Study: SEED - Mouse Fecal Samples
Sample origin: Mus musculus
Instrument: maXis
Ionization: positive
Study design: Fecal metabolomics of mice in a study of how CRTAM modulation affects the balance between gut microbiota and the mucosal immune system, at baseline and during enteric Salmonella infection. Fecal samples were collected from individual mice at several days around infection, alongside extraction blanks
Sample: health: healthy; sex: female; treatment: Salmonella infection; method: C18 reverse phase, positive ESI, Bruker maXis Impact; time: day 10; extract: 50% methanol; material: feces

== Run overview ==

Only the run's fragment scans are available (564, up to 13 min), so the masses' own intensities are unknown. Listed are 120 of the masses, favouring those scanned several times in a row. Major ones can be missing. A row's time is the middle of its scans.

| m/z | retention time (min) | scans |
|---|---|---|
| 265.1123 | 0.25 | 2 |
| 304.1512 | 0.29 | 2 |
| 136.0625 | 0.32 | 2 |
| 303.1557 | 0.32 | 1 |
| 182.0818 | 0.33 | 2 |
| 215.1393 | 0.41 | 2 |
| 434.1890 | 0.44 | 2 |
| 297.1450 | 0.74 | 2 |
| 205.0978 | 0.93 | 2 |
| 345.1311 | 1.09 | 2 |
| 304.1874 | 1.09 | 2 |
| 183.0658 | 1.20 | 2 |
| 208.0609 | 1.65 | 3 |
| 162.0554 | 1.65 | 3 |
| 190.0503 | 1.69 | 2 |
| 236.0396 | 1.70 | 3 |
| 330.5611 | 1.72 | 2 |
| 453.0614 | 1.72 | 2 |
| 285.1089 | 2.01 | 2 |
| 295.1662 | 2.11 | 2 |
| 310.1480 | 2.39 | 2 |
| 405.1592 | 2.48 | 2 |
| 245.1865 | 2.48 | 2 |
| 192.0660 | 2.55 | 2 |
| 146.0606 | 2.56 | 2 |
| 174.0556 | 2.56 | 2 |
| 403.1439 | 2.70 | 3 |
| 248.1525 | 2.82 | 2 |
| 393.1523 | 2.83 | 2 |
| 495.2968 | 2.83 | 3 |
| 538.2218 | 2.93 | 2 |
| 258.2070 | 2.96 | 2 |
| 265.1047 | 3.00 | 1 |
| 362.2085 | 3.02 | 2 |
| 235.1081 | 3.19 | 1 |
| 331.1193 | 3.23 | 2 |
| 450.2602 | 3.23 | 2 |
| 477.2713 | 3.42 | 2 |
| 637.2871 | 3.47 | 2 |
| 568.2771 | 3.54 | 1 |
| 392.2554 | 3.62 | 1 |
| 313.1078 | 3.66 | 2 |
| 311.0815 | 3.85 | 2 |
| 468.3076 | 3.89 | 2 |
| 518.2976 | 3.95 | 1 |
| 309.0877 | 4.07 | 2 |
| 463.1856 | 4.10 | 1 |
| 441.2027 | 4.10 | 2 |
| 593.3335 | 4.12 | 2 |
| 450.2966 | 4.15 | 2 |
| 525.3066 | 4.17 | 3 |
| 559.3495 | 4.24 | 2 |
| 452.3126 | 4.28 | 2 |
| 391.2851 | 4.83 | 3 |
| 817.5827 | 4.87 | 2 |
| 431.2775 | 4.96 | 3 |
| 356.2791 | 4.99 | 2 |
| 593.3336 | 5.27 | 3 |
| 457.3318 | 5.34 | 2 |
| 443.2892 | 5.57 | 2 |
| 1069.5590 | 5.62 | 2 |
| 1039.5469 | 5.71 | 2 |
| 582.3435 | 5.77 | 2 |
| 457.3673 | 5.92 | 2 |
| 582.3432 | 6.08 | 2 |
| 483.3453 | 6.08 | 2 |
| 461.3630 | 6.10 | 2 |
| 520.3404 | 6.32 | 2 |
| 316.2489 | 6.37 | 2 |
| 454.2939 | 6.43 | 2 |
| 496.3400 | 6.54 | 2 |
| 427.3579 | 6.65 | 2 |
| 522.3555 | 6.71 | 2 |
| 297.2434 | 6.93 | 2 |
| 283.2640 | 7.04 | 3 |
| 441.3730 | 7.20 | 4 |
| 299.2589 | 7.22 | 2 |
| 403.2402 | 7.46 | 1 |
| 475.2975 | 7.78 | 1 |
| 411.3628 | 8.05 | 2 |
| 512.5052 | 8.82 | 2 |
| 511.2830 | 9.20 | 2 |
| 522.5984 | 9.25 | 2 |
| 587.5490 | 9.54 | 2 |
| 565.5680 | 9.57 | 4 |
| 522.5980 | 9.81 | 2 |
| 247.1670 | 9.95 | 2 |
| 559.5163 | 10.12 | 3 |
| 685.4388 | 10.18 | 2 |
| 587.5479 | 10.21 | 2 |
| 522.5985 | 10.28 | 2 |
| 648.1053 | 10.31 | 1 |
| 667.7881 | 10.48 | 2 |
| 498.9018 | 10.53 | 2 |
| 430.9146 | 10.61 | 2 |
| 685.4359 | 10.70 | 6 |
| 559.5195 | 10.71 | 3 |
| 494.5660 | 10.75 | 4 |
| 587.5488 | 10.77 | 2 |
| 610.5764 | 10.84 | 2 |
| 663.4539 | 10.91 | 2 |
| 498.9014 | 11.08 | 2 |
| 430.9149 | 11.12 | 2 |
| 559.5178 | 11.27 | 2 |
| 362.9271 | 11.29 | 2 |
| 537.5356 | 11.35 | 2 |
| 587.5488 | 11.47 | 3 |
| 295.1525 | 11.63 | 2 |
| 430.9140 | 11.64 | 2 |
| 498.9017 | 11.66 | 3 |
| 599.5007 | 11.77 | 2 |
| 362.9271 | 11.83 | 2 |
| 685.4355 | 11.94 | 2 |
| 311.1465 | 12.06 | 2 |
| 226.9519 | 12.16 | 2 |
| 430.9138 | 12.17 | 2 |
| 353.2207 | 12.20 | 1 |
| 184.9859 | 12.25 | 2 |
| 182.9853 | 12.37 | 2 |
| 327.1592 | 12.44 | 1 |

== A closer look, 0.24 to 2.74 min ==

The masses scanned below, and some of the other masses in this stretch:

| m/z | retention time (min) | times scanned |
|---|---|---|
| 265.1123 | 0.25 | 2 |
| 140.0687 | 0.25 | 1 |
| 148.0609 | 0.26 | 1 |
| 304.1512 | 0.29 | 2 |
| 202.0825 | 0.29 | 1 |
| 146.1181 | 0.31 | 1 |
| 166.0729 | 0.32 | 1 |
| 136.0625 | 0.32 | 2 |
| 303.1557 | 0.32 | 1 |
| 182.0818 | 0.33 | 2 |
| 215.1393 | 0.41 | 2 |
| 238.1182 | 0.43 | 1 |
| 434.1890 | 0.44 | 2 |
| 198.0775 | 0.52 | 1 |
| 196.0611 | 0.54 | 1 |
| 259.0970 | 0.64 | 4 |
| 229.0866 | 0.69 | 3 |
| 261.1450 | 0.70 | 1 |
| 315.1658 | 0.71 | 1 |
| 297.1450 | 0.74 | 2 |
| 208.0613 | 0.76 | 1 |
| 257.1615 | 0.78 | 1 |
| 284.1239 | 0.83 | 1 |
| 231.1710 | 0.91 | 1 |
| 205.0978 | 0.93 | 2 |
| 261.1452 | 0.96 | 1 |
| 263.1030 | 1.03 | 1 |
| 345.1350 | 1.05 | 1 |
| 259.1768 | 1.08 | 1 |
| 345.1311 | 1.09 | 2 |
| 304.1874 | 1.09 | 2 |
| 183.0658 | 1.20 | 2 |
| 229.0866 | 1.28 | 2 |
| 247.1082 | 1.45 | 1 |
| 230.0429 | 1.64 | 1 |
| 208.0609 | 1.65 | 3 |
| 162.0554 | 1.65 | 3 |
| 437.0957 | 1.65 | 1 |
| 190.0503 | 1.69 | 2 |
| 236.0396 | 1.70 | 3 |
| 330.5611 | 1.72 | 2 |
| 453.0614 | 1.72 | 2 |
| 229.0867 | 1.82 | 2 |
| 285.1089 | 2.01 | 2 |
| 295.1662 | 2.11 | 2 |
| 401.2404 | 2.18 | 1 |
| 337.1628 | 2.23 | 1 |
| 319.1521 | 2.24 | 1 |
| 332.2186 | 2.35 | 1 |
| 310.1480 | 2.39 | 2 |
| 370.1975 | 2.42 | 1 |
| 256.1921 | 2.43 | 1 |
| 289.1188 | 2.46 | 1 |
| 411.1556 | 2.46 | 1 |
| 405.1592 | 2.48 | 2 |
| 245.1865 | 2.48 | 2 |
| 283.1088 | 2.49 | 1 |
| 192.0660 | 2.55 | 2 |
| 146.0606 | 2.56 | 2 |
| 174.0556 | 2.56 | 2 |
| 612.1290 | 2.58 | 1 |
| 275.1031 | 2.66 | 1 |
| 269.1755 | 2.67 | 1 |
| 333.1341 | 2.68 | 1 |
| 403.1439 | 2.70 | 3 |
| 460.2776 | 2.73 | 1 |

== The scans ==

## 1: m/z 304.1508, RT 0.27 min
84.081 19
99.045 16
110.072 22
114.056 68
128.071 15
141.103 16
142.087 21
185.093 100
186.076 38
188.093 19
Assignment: Tentatively Nicotianamine, NC(CCNC(CCN1CCC1C(=O)O)C(=O)O)C(=O)O (C12H21N3O6, [M+H]+). Likely class: Carboxylic acids and derivatives.
Candidates for C12H21N3O6 [M+H]+, with the chance of each: Nicotianamine, NC(CCNC(CCN1CCC1C(=O)O)C(=O)O)C(=O)O: 0.54 | something else: 0.46
Peak assignments: 84.081 C5H10N+ | 99.045 C5H7O2+ | 110.072 C5H8N3+ | 114.056 C5H8NO2+ | 128.071 C6H10NO2+ | 141.103 C7H13N2O+ | 142.087 C7H12NO2+ | 185.093 C8H13N2O3+ | 186.076 C8H12NO4+ | 188.093 C8H14NO4+

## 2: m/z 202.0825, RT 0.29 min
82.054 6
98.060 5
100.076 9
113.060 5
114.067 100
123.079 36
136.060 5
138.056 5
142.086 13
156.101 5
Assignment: Formula candidates: C7H12N3O4+ 0.80. Top candidate: [M+H]+ of C7H11N3O4. If C7H12N3O4+: fragments: 114.067 C4H8N3O+, 113.060 C6H9O2+, 100.076 C5H10NO+, 98.060 C5H8NO+.

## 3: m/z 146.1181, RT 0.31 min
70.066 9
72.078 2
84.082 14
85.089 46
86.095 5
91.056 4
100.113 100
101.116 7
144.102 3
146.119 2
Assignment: Composition C7H16NO2+; not identified further. Likely class: Carboxylic acids and derivatives.
Peak assignments: 70.066 C4H8N+ loss of C3H8O2 | 84.082 C5H10N+ loss of C2H6O2 | 100.113 C6H14N+ loss of CH2O2 | 146.119 C7H16NO2+ precursor

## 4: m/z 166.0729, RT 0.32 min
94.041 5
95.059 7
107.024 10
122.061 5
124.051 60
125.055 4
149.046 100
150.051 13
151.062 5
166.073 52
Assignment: Likely formula C6H7N5O ([M+H]+, ion C6H8N5O+). Likely class: Imidazopyrimidines.
Candidates for C6H7N5O [M+H]+, with the chance of each: 7-MeG, Cn1cnc2nc(N)nc(O)c21: 0.37 | 9-Methylguanine, Cn1cnc2c(O)nc(N)nc21: 0.05 | something else: 0.58
Peak assignments: 107.024 C5H3N2O+ loss of CH5N3 | 124.051 C5H6N3O+ loss of CH2N2 | 149.046 C6H5N4O+ loss of NH3 | 166.073 C6H8N5O+ precursor

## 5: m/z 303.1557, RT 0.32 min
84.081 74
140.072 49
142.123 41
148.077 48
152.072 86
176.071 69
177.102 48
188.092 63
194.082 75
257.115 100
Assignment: Tentative composition C13H23N2O6+. Another ion of the same compound would help confirm this.
Peak assignments: 84.081 C5H10N+ | 140.072 C7H10NO2+ | 142.123 C8H16NO+ | 148.077 C9H10NO+ | 152.072 C8H10NO2+ | 176.071 C10H10NO2+ | 188.092 C8H14NO4+ | 194.082 C10H12NO3+ | 257.115 C11H17N2O5+ loss of C2H6O

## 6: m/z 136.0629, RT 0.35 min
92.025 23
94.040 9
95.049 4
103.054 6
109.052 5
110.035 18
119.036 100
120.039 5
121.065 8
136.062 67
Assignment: Composition C5H6N5+; not identified further. Likely class: Imidazopyrimidines.
Peak assignments: 92.025 C4H2N3+ loss of CH4N2 | 94.040 C4H4N3+ loss of CH2N2 | 109.052 C4H5N4+ loss of HCN | 119.036 C5H3N4+ loss of NH3 | 136.062 C5H6N5+ precursor

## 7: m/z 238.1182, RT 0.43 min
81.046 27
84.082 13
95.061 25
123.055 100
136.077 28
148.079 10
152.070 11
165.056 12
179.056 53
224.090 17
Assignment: Low-mass fragments fit 136.077 C8H10NO+, 95.061 C5H7N2+, 81.046 C4H5N2+. Possible markers: 136.077 (tyrosine immonium).

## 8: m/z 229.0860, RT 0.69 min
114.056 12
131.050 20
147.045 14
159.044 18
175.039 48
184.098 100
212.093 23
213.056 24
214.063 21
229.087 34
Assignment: Composition C14H13O3+; not identified further.

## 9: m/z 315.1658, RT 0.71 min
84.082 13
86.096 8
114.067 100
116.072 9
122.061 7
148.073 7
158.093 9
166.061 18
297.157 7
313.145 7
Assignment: Formula candidates: C13H23N4O5+ 0.42. Low-mass fragments fit 158.093 C6H12N3O2+, 122.061 C7H8NO+, 116.072 C5H10NO2+, 86.096 C5H12N+, 84.082 C5H10N+.

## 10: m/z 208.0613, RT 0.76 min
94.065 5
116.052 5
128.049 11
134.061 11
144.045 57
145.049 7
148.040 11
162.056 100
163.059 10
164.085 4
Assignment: Likely formula C10H9NO4 ([M+H]+, ion C10H10NO4+). Likely class: Indoles and derivatives.
Candidates for C10H9NO4 [M+H]+, with the chance of each: 2-(7-hydroxy-2-oxo-1,3-dihydroindol-3-yl)acetic acid, O=C(O)CC1C(=O)Nc2c(O)cccc21: 0.14 | 2-(6-hydroxy-2-oxo-1,3-dihydroindol-3-yl)acetic acid, O=C(O)CC1C(=O)Nc2cc(O)ccc21: 0.05 | 2-(5-hydroxy-2-oxo-1,3-dihydroindol-3-yl)acetic acid, O=C(O)CC1C(=O)Nc2ccc(O)cc21 (in silico): 0.03 | something else: 0.78
Peak assignments: 94.065 C6H8N+ | 128.049 C9H6N+ loss of CH4O4 | 134.061 C8H8NO+ loss of C2H2O3 | 144.045 C9H6NO+ loss of CH2O2 + H2O | 148.040 C8H6NO2+ loss of C2H4O2 | 162.056 C9H8NO2+ loss of CH2O2

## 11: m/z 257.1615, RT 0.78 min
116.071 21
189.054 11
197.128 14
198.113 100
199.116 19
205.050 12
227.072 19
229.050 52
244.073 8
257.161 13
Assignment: Likely formula C11H20N4O3 ([M+H]+, ion C11H21N4O3+). Likely class: Carboxylic acids and derivatives. A better scan would help confirm this.
Candidates for C11H20N4O3 [M+H]+, with the chance of each: N=C(N)NCCCCC(=O)N1CCCC1C(=O)O (in silico): 0.16 | something else: 0.84
Peak assignments: 116.071 C5H10NO2+ | 197.128 C10H17N2O2+ loss of CH4N2O | 198.113 C10H16NO3+ loss of CH5N3 | 257.161 C11H21N4O3+ precursor

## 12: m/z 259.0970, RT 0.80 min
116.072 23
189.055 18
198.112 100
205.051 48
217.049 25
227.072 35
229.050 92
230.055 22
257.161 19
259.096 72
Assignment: Losses from the precursor: CH4O to 227.072.

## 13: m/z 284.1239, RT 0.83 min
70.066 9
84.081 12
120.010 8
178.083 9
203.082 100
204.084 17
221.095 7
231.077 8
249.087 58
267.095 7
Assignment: Formula candidates: C12H18N3O5+ 0.61. Top candidate: [M+H]+ of C12H17N3O5. If C12H18N3O5+: peaks explained: 249.087 C12H13N2O4+, 231.077 C12H11N2O3+, 203.082 C11H11N2O2+, 178.083 C5H12N3O4+, 84.081 C5H10N+, 70.066 C4H8N+. Losses from the precursor: H2O + NH3 to 249.087.

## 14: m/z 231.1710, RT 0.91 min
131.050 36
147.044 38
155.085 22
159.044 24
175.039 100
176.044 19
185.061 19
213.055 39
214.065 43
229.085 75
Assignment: Likely formula C11H22N2O3 ([M+H]+, ion C11H23N2O3+). Much of the strong signal is not assigned to this ion.

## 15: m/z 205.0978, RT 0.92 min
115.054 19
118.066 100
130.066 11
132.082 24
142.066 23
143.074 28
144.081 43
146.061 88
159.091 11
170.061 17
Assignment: Tryptophan, C11H12N2O2, [M+H]+, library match (level 2). SMILES NC(Cc1c[nH]c2ccccc12)C(=O)O. Class: Organoheterocyclic compounds / Indoles and derivatives.
Peak assignments: 115.054 C9H7+ loss of C2H6N2O2 | 118.066 C8H8N+ from *c1c[nH]c2ccccc12 | 130.066 C9H8N+ indolylmethyl (quinolinium) | 132.082 C9H10N+ from *Cc1c[nH]c2ccccc12 | 142.066 C10H8N+ loss of CH5NO2 | 143.074 C10H9N+• | 144.081 C10H10N+ loss of CH3NO2 | 146.061 C9H8NO+ loss of C2H5NO | 170.061 C11H8NO+ loss of H2O + NH3

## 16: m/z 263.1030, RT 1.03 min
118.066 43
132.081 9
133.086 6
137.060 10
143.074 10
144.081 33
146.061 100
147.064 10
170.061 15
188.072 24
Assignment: Tentatively Konbamidin, O=C(O)CNC(Cc1c[nH]c2ccccc12)C(=O)O or a related isomer (C13H14N2O4, [M+H]+).
Candidates for C13H14N2O4 [M+H]+, with the chance of each: Konbamidin, O=C(O)CNC(Cc1c[nH]c2ccccc12)C(=O)O: 0.33 | something else: 0.67
Peak assignments: 118.066 C8H8N+ | 132.081 C9H10N+ | 137.060 C8H9O2+ | 143.074 C10H9N+• | 144.081 C10H10N+ | 146.061 C9H8NO+ | 170.061 C11H8NO+ loss of C2H7NO3 | 188.072 C11H10NO2+ loss of C2H5NO2

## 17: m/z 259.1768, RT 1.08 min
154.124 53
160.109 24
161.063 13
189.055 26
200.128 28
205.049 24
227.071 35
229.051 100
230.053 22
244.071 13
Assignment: Low-mass fragments fit 154.124 C9H16NO+.

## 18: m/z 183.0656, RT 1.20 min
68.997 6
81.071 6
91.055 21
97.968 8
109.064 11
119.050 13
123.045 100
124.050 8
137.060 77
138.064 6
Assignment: Likely formula C9H10O4 ([M+H]+, ion C9H11O4+). Likely class: Phenylpropanoic acids.
Candidates for C9H10O4 [M+H]+, with the chance of each: 3,5-Dihydroxyphenylpropionoic acid, O=C(O)CCc1cc(O)cc(O)c1: 0.29 | O=C(O)CCC1=CC(=O)C(O)C=C1 (in silico): 0.03 | Hydroxyphenyllactic acid, O=C(O)C(O)Cc1ccc(O)cc1: 0.03 | something else: 0.65
Peak assignments: 68.997 C3HO2+ | 81.071 C6H9+ | 91.055 C7H7+ loss of C2H4O4 | 109.064 C7H9O+ loss of C2H2O3 | 119.050 C8H7O+ loss of CH2O2 + H2O | 123.045 C7H7O2+ loss of C2H4O2 | 137.060 C8H9O2+ loss of CH2O2

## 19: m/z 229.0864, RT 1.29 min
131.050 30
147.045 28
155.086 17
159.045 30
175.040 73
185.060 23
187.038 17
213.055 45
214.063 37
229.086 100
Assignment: Likely formula C14H12O3 ([M+H]+, ion C14H13O3+).
Candidates for C14H12O3 [M+H]+, with the chance of each: Seselin, CC1(C)C=Cc2c(ccc3ccc(=O)oc23)O1: 0.12 | Xanthyletin, CC1(C)C=Cc2cc3ccc(=O)oc3cc2O1: 0.11 | something else: 0.77
Peak assignments: 131.050 C9H7O+ loss of C5H6O2 | 147.045 C9H7O2+ loss of C5H6O | 155.086 C12H11+ loss of C2H2O3 | 159.045 C10H7O2+ loss of C4H6O | 175.040 C10H7O3+ loss of C4H6 | 185.060 C12H9O2+ loss of C2H4O | 213.055 C13H9O3+ loss of CH4 | 214.063 C13H10O3+• | 229.086 C14H13O3+ precursor

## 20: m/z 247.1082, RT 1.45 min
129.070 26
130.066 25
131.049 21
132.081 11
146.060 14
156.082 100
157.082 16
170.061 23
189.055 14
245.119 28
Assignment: Likely formula C13H14N2O3 ([M+H]+, ion C13H15N2O3+).
Candidates for C13H14N2O3 [M+H]+, with the chance of each: O=C(O)C1Cc2c([nH]c3ccccc23)C(CO)N1: 0.38 | 3-(2-acetyl-1H-indol-3-yl)-2-aminopropanoic acid, CC(=O)c1[nH]c2ccccc2c1CC(N)C(=O)O: 0.04 | 3-(3-acetylindol-3-yl)-2-aminopropanoic acid, CC(=O)C1(CC(N)C(=O)O)C=Nc2ccccc21: 0.03 | something else: 0.55
Peak assignments: 129.070 C10H9+ | 130.066 C9H8N+ | 131.049 C9H7O+ | 132.081 C9H10N+ | 146.060 C9H8NO+ | 156.082 C11H10N+ loss of C2H5NO3 | 170.061 C11H8NO+ loss of C2H7NO2 | 189.055 C11H9O3+ loss of C2H6N2

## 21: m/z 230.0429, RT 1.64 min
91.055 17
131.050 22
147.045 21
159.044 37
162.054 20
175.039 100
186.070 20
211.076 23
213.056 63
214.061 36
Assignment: Composition C10H9NNaO4+; not identified further. Another ion of the same compound would help confirm this.
Peak assignments: 91.055 C7H7+ | 131.050 C9H7O+ loss of CH2NNaO3 | 147.045 C9H7O2+ loss of CH2NNaO2 | 159.044 C10H7O2+ loss of H2NNaO2 | 175.039 C10H7O3+ loss of H2NNaO

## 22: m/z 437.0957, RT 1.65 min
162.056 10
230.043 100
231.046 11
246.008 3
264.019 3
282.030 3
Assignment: Tentative composition C20H18N2NaO8+.
Peak assignments: 162.056 C9H8NO2+ | 230.043 C10H9NNaO4+

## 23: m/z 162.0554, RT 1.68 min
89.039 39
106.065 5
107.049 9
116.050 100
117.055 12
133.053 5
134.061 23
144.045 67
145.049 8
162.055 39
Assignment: Composition C9H8NO2+; not identified further. Likely class: Quinolines and derivatives.
Peak assignments: 89.039 C7H5+ loss of C2H3NO2 | 106.065 C7H8N+ loss of C2O2 | 107.049 C7H7O+ loss of C2HNO | 116.050 C8H6N+ loss of CH2O2 | 134.061 C8H8NO+ loss of CO | 144.045 C9H6NO+ loss of H2O | 162.055 C9H8NO2+ precursor

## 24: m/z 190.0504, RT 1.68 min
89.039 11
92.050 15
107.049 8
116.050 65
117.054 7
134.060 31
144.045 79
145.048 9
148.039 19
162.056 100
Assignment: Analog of 3-Cyano-7-hydroxycoumarin (N#Cc1cc2ccc(O)cc2oc1=O); mass difference +2.0157, +H2. 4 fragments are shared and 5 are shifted. So [M+H]+ of C10H7NO3. Most simply two more hydrogens (a reduced form), position undetermined. Treat the relationship as a lead only.
Peak assignments: 89.039 C7H5+ | 107.049 C7H7O+ loss of C3HNO2 | 116.050 C8H6N+ loss of C2H2O3 | 134.060 C8H8NO+ loss of C2O2 | 144.045 C9H6NO+ loss of CH2O2 | 162.056 C9H8NO2+ loss of CO

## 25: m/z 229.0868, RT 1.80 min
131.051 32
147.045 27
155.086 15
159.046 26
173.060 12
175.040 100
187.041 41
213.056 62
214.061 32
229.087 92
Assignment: Tentative composition C14H13O3+. The call may need more than this one scan.
Candidates for C14H12O3 [M+H]+, with the chance of each: Seselin, CC1(C)C=Cc2c(ccc3ccc(=O)oc23)O1: 0.10 | Xanthyletin, CC1(C)C=Cc2cc3ccc(=O)oc3cc2O1: 0.06 | something else: 0.84
Peak assignments: 131.051 C9H7O+ loss of C5H6O2 | 147.045 C9H7O2+ loss of C5H6O | 155.086 C12H11+ loss of C2H2O3 | 159.046 C10H7O2+ loss of C4H6O | 173.060 C11H9O2+ loss of C3H4O | 175.040 C10H7O3+ loss of C4H6 | 213.056 C13H9O3+ loss of CH4 | 229.087 C14H13O3+ precursor

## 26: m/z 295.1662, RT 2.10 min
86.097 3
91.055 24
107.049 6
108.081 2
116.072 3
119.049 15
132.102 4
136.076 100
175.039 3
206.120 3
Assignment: [M+H]+ of C15H22N2O4: H-Tyr-Leu-OH, CC(C)CC(NC(=O)C(N)Cc1ccc(O)cc1)C(=O)O, or an isomer much like it. Likely class: Carboxylic acids and derivatives.
Candidates for C15H22N2O4 [M+H]+, with the chance of each: H-Tyr-Leu-OH, CC(C)CC(NC(=O)C(N)Cc1ccc(O)cc1)C(=O)O: 0.40 | H-Tyr-Ile-OH, CCC(C)C(NC(=O)C(N)Cc1ccc(O)cc1)C(=O)O: 0.09 | something else: 0.51
Peak assignments: 91.055 C7H7+ | 107.049 C7H7O+ | 119.049 C8H7O+ | 136.076 C8H10NO+

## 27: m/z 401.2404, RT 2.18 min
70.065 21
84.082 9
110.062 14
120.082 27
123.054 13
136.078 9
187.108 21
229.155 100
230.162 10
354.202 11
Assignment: Likely formula C18H32N4O6 ([M+H]+, ion C18H33N4O6+).
Candidates for C18H32N4O6 [M+H]+, with the chance of each: CCC(C)C(NC(=O)C1CCCN1C(=O)C(C)NC(=O)C(N)C(C)O)C(=O)O (in silico): 0.07 | CCC(C)C(NC(=O)C1CCCN1C(=O)C(NC(=O)C(C)N)C(C)O)C(=O)O (in silico): 0.06 | something else: 0.87
Peak assignments: 70.065 C4H8N+ | 84.082 C5H10N+ | 120.082 C8H10N+ | 187.108 C8H15N2O3+ | 229.155 C11H21N2O3+

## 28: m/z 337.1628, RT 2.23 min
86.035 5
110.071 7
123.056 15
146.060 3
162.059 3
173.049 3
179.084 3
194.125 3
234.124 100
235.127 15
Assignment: Tentative composition C14H21N6O4+. Another ion of the same compound would help confirm this.
Peak assignments: 110.071 C5H8N3+ | 123.056 C6H7N2O+ | 234.124 C12H16N3O2+

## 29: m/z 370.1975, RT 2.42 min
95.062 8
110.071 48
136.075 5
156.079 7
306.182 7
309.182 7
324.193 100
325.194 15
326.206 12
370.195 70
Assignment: Formula candidates: C17H28N3O6+ 0.74. Top candidate: [M+H]+ of C17H27N3O6. If C17H28N3O6+: assigned product ions: 324.193 C16H26N3O4+, 309.182 C16H25N2O4+, 306.182 C16H24N3O3+, 110.071 C5H8N3+. Losses from the precursor: CH2O2 to 324.193.

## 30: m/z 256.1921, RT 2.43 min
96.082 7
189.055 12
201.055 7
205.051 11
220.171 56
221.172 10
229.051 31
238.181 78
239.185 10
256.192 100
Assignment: Likely formula C14H25NO3 ([M+H]+, ion C14H26NO3+).
Peak assignments: 220.171 C14H22NO+ loss of 2 H2O | 238.181 C14H24NO2+ loss of H2O | 256.192 C14H26NO3+ precursor

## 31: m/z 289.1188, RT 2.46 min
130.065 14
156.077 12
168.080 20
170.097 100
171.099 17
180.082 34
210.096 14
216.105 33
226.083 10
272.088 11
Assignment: Tentative composition C15H17N2O4+. The call may need more than this one scan.
Candidates for C15H16N2O4 [M+H]+, with the chance of each: O=C(O)CCC1NC(C(=O)O)Cc2c1[nH]c1ccccc21: 0.31 | O=C(O)CCC1(C(=O)O)NCCc2c1[nH]c1ccccc21: 0.06 | something else: 0.63
Peak assignments: 130.065 C9H8N+ | 168.080 C12H10N+ | 170.097 C12H12N+ | 180.082 C13H10N+

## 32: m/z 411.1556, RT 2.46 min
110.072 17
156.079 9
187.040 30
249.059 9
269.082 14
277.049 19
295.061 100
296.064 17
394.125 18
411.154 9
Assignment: Tentative composition C22H23N2O6+.
Candidates for C22H22N2O6 [M+H]+, with the chance of each: NCCCCNC(=O)Cc1c(-c2ccc3c(c2)OCO3)oc2cc3c(cc12)OCO3 (in silico): 0.11 | something else: 0.89
Peak assignments: 187.040 C11H7O3+ | 269.082 C16H13O4+ | 295.061 C17H11O5+ | 411.154 C22H23N2O6+ precursor

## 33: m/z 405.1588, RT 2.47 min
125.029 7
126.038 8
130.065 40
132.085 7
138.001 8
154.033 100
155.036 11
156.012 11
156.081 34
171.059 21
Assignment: Low-mass fragments fit 156.081 C11H10N+, 130.065 C9H8N+. Possible markers: 130.065 (indole methylene).

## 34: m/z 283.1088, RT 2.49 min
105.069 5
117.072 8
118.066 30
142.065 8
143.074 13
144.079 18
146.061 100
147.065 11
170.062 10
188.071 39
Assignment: Composition C16H15N2O3+; not identified further.
Candidates for C16H15N2O3 [M]+, with the chance of each: O=C(O)C(Cc1c[nH]c2ccccc12)[n+]1cccc(O)c1 (in silico): 0.23 | something else: 0.77
Peak assignments: 118.066 C8H8N+ | 143.074 C10H9N+• | 146.061 C9H8NO+ | 170.062 C11H8NO+ | 188.071 C11H10NO2+ loss of C5H5NO

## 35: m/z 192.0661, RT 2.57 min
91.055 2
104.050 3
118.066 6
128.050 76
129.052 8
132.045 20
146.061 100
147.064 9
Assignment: [M+H]+, C10H9NO3, c1ccc2c(c1)N=C(O)C2CC(=O)O, (2-oxo-2,3-dihydro-1H-indol-3-yl)acetic acid [level 2] Alternative with the same formula: 2-oxo-1,2,3,4-tetrahydroquinoline-4-carboxylic acid (O=C1CC(C(=O)O)c2ccccc2N1). Class: Organoheterocyclic compounds > Indoles and derivatives.
Peak assignments: 91.055 C7H7+ | 104.050 C7H6N+ loss of C3H4O3 | 118.066 C8H8N+ loss of C2H2O3 | 128.050 C9H6N+ loss of CH2O2 + H2O | 132.045 C8H6NO+ loss of C2H4O2 | 146.061 C9H8NO+ loss of CH2O2

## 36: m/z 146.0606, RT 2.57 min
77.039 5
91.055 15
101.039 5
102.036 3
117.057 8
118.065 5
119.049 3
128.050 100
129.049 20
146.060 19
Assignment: Composition C9H8NO+; not identified further. Likely class: Isoquinolines and derivatives. Possibly formed in the source.
Peak assignments: 77.039 C6H5+ loss of C3H3NO | 91.055 C7H7+ loss of C2HNO | 101.039 C8H5+ loss of CH3NO | 118.065 C8H8N+ loss of CO | 128.050 C9H6N+ loss of H2O | 146.060 C9H8NO+ precursor

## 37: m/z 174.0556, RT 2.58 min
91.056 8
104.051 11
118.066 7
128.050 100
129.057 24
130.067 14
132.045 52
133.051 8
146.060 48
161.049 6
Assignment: Elutes with scan 35, and the two masses fit one molecule, C10H9NO3, as [M+H]+ there and [M+H-H2O]+ here. So this ion is probably C10H8NO2+.
Peak assignments: 118.066 C8H8N+ loss of C2O2 | 128.050 C9H6N+ loss of CH2O2 | 129.057 C9H7N+• | 132.045 C8H6NO+ loss of C2H2O | 146.060 C9H8NO+ loss of CO

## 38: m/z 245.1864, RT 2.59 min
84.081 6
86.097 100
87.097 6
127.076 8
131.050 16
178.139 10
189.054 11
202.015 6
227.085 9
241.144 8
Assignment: Tentatively Leucylleucine, CC(C)CC(N)C(=O)NC(CC(C)C)C(=O)O or a related isomer (C12H24N2O3, [M+H]+). Likely class: Carboxylic acids and derivatives.
Candidates for C12H24N2O3 [M+H]+, with the chance of each: Leucylleucine, CC(C)CC(N)C(=O)NC(CC(C)C)C(=O)O: 0.28 | H-Leu-Ile-OH, CCC(C)C(NC(=O)C(N)CC(C)C)C(=O)O: 0.07 | 2-[[(2S)-2-amino-4-methylpentanoyl]amino]hexanoic acid, CCCCC(NC(=O)C(N)CC(C)C)C(=O)O: 0.05 | something else: 0.60
Peak assignments: 84.081 C5H10N+ | 86.097 C5H12N+ | 127.076 C7H11O2+ | 131.050 C9H7O+

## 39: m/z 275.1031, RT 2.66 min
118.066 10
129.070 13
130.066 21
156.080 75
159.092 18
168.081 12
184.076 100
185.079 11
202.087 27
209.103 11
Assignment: Low-mass fragments fit 159.092 C10H11N2+, 130.066 C9H8N+, 129.070 C10H9+, 118.066 C8H8N+. Possible markers: 159.092 (tryptophan immonium), 130.066 (indole methylene).

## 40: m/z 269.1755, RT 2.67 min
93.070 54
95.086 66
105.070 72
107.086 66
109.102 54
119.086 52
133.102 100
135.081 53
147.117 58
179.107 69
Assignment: Composition C15H25O4+; not identified further. Likely class: Prenol lipids.
Candidates for C15H24O4 [M+H]+, with the chance of each: Deoxydihydro-artemisinin, CC1CCC2C(C)C(O)OC3OC4(C)CCC1C32O4: 0.06 | CC1CCC2C(C)COC3OC4(C)CCC1C32OO4: 0.04 | something else: 0.90
Peak assignments: 93.070 C7H9+ | 95.086 C7H11+ | 105.070 C8H9+ | 107.086 C8H11+ | 109.102 C8H13+ | 119.086 C9H11+ | 133.102 C10H13+ | 135.081 C9H11O+ | 147.117 C11H15+ | 179.107 C11H15O2+ loss of C4H10O2

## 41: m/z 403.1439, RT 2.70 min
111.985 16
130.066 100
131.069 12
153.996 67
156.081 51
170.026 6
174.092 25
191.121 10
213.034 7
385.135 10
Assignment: Tentative composition C19H23N4O4S+.
Peak assignments: 111.985 C4H2NOS+ | 130.066 C9H8N+ | 153.996 C6H4NO2S+ | 156.081 C11H10N+ | 174.092 C11H12NO+ | 385.135 C19H21N4O3S+ loss of H2O

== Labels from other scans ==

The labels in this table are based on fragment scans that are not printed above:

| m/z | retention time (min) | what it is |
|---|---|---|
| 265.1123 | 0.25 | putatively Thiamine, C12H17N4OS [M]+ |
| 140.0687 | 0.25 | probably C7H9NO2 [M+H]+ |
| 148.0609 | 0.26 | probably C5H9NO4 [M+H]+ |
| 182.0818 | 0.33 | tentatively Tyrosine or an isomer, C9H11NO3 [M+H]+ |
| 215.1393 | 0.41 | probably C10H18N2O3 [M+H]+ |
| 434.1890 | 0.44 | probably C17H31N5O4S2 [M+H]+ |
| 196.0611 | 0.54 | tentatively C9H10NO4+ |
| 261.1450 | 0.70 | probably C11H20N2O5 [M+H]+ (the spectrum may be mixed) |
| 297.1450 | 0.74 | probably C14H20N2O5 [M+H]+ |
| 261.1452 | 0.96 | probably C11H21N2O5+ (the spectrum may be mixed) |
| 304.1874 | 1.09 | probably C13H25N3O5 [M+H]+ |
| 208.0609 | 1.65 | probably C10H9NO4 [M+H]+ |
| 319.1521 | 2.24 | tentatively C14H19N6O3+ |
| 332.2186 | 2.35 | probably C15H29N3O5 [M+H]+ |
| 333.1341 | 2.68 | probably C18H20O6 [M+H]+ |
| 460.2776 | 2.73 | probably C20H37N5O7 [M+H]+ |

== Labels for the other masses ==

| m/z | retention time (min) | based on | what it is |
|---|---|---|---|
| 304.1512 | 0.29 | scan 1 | tentatively Nicotianamine, C12H21N3O6 [M+H]+ |
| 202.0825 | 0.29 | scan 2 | no label |
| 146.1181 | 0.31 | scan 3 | C7H16NO2+ |
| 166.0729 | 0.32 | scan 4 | probably C6H7N5O [M+H]+ |
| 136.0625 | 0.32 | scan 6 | C5H6N5+ |
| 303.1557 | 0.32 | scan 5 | tentatively C13H23N2O6+ |
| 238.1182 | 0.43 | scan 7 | no label |
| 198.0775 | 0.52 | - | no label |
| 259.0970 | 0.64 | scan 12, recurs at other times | no label (perhaps background, or a peak's tail) |
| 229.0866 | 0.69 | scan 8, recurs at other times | probably C14H13O3+ (perhaps background, or a peak's tail) |
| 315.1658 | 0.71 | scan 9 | no label |
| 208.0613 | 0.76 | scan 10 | probably C10H9NO4 [M+H]+ |
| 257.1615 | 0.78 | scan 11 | probably C11H20N4O3 [M+H]+ |
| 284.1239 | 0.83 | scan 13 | no label |
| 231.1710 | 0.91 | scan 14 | probably C11H22N2O3 [M+H]+ (the spectrum may be mixed) |
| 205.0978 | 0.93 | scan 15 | putatively Tryptophan, C11H12N2O2 [M+H]+ |
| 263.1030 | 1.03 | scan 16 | tentatively Konbamidin or an isomer, C13H14N2O4 [M+H]+ |
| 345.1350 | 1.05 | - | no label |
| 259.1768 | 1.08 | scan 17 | no label |
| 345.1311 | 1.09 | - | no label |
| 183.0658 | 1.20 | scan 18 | probably C9H10O4 [M+H]+ |
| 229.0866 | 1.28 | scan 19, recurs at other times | probably C14H12O3 [M+H]+ (perhaps background, or a peak's tail) |
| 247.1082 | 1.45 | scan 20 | probably C13H14N2O3 [M+H]+ |
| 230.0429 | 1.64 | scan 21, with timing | probably [M+Na]+ of the molecule that gives 208.0609 (C10H9NO4) |
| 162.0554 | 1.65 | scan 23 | C9H8NO2+ |
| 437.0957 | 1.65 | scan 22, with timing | probably [2M+Na]+ of the molecule that gives 208.0609 (C10H9NO4) |
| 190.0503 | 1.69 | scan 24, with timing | probably [M+H-H2O]+ of the molecule that gives 208.0609 (C10H9NO4) |
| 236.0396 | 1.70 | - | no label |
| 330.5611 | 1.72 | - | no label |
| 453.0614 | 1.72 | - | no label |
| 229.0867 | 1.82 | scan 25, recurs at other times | tentatively C14H13O3+ (perhaps background, or a peak's tail) |
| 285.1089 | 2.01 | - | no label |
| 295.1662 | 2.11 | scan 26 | H-Tyr-Leu-OH or an isomer, C15H22N2O4 [M+H]+ |
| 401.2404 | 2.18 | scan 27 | probably C18H32N4O6 [M+H]+ |
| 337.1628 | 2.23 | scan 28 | tentatively C14H21N6O4+ |
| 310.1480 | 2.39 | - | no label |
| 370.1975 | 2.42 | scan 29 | no label |
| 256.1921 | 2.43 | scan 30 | probably C14H25NO3 [M+H]+ |
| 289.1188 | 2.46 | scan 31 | tentatively C15H17N2O4+ |
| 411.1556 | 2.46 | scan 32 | tentatively C22H23N2O6+ |
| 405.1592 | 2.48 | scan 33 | no label |
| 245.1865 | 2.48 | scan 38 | tentatively Leucylleucine or an isomer, C12H24N2O3 [M+H]+ |
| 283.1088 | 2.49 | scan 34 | C16H15N2O3+ |
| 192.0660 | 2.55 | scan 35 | putatively (2-oxo-2,3-dihydro-1H-indol-3-yl)acetic acid or an isomer, C10H9NO3 [M+H]+ |
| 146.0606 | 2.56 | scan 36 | C9H8NO+ |
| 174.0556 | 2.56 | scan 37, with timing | probably [M+H-H2O]+ of the molecule that gives 192.0660 (putatively (2-oxo-2,3-dihydro-1H-indol-3-yl)acetic acid or an isomer) |
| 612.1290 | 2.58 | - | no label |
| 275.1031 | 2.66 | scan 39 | no label |
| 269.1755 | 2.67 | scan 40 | C15H25O4+ |
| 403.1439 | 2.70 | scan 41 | tentatively C19H23N4O4S+ |

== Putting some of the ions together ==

- At 1.65 min, 4 masses probably come from one molecule, C10H9NO4: 208.0609 [M+H]+, 230.0429 [M+Na]+, 190.0503 [M+H-H2O]+ and 437.0957 [2M+Na]+.
- At 2.55 min, 2 masses probably come from one molecule, putatively (2-oxo-2,3-dihydro-1H-indol-3-yl)acetic acid or an isomer (C10H9NO3): 192.0660 [M+H]+ and 174.0556 [M+H-H2O]+.